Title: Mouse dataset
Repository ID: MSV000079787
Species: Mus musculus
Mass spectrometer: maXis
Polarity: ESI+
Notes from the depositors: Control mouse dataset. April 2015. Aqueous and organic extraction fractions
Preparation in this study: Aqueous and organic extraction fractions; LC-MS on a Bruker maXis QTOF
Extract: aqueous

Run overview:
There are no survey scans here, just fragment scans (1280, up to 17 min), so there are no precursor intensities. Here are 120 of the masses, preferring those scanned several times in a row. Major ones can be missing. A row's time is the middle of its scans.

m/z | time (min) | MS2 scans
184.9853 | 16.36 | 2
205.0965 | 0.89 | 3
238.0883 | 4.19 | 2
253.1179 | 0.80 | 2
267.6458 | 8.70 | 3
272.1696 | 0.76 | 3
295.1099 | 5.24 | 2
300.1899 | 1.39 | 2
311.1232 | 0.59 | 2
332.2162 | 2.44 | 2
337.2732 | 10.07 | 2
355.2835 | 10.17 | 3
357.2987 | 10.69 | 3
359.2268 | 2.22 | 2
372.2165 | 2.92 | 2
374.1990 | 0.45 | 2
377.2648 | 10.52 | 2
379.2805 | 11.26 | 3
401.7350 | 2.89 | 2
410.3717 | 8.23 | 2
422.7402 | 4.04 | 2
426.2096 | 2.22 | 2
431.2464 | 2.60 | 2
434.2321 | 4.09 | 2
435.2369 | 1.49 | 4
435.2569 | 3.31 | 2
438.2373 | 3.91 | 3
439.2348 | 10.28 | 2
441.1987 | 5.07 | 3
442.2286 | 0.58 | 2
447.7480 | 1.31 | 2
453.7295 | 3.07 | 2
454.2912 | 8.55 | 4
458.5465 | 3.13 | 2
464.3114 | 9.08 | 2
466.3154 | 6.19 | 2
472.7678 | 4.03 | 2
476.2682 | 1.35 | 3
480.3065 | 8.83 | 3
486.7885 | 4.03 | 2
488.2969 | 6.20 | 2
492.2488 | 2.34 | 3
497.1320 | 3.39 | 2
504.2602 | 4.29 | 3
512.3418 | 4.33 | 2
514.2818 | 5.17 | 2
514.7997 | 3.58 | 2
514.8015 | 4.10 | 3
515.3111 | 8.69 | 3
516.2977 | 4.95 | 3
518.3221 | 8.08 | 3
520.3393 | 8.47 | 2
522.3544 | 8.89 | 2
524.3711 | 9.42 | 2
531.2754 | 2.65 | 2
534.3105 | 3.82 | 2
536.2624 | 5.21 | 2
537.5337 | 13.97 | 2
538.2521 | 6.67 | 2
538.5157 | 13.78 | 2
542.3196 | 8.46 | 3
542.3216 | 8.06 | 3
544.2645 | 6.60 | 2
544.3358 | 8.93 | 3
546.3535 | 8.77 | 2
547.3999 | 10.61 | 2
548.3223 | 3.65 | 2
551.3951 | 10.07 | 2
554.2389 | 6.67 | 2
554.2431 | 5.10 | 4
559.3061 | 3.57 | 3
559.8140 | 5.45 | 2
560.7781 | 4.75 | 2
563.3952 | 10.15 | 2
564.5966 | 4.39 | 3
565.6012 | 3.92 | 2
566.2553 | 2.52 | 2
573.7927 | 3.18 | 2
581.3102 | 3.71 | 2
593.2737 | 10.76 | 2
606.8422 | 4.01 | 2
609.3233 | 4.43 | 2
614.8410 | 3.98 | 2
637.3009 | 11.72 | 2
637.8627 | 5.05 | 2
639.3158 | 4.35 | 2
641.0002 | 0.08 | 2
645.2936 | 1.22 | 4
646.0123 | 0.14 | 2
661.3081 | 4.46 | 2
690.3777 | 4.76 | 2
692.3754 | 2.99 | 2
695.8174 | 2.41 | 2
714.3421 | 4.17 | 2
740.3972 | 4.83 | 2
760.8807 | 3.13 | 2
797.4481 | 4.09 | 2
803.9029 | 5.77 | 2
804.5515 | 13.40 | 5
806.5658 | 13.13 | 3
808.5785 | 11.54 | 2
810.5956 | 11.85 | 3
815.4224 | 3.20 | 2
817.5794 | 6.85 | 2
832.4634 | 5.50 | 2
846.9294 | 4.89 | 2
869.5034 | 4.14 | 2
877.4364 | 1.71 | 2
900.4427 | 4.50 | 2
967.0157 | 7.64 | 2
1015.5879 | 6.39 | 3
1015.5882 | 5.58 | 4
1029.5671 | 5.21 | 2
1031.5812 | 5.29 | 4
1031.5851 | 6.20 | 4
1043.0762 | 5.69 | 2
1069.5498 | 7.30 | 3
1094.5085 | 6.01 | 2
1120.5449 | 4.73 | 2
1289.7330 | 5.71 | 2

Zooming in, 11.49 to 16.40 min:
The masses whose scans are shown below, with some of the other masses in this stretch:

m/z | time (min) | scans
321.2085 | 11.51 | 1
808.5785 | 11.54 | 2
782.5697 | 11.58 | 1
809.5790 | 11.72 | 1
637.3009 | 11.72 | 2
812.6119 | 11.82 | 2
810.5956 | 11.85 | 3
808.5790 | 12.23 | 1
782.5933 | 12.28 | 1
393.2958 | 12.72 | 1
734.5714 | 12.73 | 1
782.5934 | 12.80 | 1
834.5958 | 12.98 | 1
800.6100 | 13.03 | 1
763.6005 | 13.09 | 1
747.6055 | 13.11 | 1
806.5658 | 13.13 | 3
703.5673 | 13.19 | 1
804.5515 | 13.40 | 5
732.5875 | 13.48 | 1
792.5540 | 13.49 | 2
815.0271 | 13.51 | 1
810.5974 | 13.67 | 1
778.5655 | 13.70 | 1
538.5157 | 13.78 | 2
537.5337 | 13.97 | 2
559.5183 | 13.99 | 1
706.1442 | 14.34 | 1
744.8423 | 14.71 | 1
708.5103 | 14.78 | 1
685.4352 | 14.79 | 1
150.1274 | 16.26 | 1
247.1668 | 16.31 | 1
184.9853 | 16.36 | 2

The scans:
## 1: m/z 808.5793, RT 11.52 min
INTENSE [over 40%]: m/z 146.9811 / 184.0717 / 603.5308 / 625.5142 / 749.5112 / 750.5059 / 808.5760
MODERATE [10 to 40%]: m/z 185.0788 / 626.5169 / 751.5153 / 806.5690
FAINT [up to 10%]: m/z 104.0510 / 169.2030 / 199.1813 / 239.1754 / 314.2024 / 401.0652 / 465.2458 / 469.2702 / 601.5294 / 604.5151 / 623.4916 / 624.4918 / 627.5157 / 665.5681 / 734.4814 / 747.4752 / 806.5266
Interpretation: Likely formula C44H84NO8P ([M+Na]+, ion C44H84NNaO8P+). Confidence 0.78. Likely class: Glycerophospholipids. A better scan would help confirm this.

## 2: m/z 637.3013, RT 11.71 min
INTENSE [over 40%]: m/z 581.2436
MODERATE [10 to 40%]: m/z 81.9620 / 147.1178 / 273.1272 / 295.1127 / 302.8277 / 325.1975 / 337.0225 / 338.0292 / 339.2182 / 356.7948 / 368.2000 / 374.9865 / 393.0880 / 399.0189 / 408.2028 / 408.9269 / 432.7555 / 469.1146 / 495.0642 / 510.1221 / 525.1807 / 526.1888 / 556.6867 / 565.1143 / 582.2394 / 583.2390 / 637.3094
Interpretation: Tentative composition C23H46N6NaO13+. A better scan would help confirm this.

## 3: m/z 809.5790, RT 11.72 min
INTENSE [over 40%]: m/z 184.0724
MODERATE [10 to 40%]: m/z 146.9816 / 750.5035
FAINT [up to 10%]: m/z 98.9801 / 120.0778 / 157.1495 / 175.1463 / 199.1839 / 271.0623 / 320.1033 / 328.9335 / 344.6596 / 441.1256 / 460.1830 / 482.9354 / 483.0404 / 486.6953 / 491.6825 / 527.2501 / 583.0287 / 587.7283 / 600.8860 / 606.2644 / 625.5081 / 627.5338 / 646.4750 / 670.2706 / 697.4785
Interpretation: Composition C45H82N2O8P+; not identified further. Confidence 0.97. Likely class: Glycerophospholipids.

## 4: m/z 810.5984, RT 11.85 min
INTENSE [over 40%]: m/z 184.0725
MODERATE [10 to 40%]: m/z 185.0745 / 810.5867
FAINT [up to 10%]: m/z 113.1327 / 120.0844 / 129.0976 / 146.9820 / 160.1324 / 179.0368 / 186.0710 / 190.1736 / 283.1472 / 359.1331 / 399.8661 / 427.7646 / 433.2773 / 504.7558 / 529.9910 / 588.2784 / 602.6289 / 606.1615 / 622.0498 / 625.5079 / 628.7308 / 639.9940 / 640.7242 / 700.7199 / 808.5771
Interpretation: Likely the lipid PC 38:4 (C46H84NO8P, [M+H]+). Confidence 0.87.

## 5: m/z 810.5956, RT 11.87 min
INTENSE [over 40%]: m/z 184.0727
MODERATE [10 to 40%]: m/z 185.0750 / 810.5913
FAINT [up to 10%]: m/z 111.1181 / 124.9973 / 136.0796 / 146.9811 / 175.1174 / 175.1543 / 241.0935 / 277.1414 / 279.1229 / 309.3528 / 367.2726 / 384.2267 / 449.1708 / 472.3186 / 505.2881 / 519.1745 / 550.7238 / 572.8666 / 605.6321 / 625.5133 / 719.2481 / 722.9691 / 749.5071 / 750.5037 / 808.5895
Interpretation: Likely formula C46H84NO8P ([M+H]+, ion C46H85NO8P+). Confidence 0.78. Likely class: Glycerophospholipids.

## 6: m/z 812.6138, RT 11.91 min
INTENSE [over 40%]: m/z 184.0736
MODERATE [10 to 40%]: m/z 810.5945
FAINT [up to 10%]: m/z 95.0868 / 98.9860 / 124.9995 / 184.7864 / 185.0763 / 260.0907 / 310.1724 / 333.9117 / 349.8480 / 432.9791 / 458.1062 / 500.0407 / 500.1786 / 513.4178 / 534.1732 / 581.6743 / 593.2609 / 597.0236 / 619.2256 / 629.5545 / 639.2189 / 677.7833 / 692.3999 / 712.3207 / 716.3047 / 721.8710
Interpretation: Fragments are those of a phosphatidylcholine. Mass fits PC 38:3, C46H86NO8P, as [M+H]+. Sum composition; the individual chains are not resolved.

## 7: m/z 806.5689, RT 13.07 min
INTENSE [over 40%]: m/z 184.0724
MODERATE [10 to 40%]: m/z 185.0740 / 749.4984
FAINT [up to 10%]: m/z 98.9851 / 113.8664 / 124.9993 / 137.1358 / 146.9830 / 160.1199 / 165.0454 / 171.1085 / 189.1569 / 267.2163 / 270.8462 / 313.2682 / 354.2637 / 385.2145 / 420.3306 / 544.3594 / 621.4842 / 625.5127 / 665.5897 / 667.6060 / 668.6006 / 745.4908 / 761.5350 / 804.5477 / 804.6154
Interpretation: Likely formula C46H80NO8P ([M+H]+, ion C46H81NO8P+). Confidence 0.88.

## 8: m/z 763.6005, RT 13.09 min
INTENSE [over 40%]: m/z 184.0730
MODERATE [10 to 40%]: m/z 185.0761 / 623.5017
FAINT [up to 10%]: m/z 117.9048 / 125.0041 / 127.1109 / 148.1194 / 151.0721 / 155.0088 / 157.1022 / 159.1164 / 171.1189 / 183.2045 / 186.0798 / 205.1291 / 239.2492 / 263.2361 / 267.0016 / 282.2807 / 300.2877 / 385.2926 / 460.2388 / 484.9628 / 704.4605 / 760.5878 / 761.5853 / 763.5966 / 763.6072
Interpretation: Tentative composition C42H85NO8P+. What was isolated is the M+1 isotope of that ion. Confidence 0.53.

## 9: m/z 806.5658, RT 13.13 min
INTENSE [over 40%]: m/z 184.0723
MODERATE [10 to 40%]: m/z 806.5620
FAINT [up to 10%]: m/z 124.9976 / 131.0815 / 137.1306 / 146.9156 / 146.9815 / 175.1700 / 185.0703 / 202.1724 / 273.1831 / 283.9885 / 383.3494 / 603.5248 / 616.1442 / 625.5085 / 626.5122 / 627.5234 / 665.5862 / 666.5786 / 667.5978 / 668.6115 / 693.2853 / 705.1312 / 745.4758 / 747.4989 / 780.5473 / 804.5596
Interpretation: Likely the lipid PC 38:6 (C46H80NO8P, [M+H]+). Confidence 0.82.

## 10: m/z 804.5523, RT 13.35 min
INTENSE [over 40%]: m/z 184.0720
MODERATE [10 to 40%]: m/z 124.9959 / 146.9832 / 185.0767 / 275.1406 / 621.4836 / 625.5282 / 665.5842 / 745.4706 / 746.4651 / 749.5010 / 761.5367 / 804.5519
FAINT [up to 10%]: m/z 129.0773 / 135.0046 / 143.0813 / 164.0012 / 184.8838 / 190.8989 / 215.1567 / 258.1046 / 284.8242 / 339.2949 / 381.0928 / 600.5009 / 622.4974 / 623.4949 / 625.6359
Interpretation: Likely formula C46H78NO8P ([M+H]+, ion C46H79NO8P+). Confidence 0.80. Likely class: Glycerophospholipids.

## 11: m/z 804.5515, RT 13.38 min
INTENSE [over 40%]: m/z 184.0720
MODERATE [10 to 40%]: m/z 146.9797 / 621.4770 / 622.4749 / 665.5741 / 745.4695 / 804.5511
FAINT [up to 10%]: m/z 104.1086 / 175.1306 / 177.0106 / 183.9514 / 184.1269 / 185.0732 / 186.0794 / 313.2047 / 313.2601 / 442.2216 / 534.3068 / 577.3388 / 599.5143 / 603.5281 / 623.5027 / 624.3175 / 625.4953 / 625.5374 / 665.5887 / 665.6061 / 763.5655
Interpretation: Likely formula C46H78NO8P ([M+H]+, ion C46H79NO8P+). Confidence 0.94. Likely class: Glycerophospholipids.

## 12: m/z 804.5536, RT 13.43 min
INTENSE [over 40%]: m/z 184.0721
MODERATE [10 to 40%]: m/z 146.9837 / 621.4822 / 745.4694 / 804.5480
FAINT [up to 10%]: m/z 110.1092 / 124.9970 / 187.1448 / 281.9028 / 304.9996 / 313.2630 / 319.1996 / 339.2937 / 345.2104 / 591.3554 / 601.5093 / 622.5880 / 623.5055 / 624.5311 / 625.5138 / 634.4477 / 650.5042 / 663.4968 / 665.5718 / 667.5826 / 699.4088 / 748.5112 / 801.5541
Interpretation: Likely the lipid PC 38:7 (C46H78NO8P, [M+H]+). Confidence 0.76.

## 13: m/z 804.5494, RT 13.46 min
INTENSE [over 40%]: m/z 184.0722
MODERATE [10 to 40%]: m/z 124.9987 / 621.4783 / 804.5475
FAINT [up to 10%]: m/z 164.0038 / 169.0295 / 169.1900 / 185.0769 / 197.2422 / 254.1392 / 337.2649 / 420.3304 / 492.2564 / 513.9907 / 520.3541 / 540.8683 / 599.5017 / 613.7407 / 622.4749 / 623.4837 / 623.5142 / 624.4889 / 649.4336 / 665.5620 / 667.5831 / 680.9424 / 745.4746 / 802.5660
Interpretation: Likely the lipid PC 38:7 (C46H78NO8P, [M+H]+). Confidence 0.76.

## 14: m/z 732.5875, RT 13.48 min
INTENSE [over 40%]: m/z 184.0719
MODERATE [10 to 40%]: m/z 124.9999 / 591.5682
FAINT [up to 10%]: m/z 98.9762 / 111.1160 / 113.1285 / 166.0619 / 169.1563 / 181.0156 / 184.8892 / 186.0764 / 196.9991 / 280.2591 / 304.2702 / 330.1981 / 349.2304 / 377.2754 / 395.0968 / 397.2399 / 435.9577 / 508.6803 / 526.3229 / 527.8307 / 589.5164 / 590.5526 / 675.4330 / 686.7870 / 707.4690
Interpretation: Neutral losses: C2H8NO4P to 591.5682. Tentative composition C41H83NO7P+. Confidence 0.83. Likely class: Glycerophospholipids.

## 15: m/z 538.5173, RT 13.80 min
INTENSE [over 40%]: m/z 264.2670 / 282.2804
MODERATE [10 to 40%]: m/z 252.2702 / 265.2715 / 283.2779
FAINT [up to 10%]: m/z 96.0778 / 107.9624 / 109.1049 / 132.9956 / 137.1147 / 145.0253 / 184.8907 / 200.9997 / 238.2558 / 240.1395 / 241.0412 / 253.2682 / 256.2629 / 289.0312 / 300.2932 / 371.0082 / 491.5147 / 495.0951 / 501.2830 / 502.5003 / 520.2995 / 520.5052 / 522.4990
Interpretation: Tentative composition C34H68NO3+. This ion alone may not settle the call.

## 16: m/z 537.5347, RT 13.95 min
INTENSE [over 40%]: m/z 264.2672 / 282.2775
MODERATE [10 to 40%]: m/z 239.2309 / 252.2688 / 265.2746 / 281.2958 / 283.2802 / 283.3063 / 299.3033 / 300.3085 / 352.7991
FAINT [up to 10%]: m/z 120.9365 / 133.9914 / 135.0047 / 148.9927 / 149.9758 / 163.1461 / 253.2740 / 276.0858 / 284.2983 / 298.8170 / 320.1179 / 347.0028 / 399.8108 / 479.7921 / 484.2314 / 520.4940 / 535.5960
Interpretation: Tentative composition C34H69N2O2+. Confidence 0.56.
Ranked candidates for C34H68N2O2 [M+H]+:
  N-[2-(hexadecanoylamino)ethyl]hexadecanamide, CCCCCCCCCCCCCCCC(=O)NCCNC(=O)CCCCCCCCCCCCCCC: 23%
  2-hexyl-N-[2-(2-hexyldecanoylamino)ethyl]decanamide, CCCCCCCCC(CCCCCC)C(=O)NCCNC(=O)C(CCCCCC)CCCCCCCC: 3%
  not listed: 74%

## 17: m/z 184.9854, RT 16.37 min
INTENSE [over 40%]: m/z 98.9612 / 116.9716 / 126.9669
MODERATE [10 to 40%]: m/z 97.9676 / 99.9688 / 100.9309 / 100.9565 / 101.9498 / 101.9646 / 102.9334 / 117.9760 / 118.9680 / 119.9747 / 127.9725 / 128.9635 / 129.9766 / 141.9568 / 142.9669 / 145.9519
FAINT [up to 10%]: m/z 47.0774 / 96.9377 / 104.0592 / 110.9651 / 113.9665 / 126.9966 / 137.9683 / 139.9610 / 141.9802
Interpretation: Reads as inorganic or metal-containing ion. Confidence 0.80.

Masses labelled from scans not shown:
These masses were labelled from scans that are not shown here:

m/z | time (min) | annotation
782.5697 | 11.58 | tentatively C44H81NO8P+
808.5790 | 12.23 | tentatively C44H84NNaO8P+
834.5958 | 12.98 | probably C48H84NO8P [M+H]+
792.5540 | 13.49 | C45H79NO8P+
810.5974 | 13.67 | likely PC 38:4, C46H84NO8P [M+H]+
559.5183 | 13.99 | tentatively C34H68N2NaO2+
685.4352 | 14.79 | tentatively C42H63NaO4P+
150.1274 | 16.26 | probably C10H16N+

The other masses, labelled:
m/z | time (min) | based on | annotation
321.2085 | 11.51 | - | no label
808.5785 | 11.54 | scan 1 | probably C44H84NO8P [M+Na]+
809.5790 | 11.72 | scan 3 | C45H82N2O8P+
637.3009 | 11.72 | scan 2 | tentatively C23H46N6NaO13+
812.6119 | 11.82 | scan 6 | PC 38:3, C46H86NO8P [M+H]+
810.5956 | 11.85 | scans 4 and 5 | likely PC 38:4, C46H84NO8P [M+H]+
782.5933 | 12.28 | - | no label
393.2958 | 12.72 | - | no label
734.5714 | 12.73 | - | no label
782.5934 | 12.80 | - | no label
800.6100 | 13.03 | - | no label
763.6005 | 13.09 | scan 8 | perhaps an isotope peak of C42H85NO8P+
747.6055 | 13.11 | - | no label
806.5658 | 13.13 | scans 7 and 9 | likely PC 38:6, C46H80NO8P [M+H]+
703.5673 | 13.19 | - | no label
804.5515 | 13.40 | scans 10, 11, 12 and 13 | likely PC 38:7, C46H78NO8P [M+H]+
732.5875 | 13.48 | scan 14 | tentatively C41H83NO7P+
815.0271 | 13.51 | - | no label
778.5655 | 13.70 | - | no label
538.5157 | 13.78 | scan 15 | tentatively C34H68NO3+
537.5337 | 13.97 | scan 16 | tentatively C34H69N2O2+
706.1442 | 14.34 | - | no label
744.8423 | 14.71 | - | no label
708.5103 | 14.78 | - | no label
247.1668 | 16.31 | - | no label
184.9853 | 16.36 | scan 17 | probably an inorganic or metal-containing ion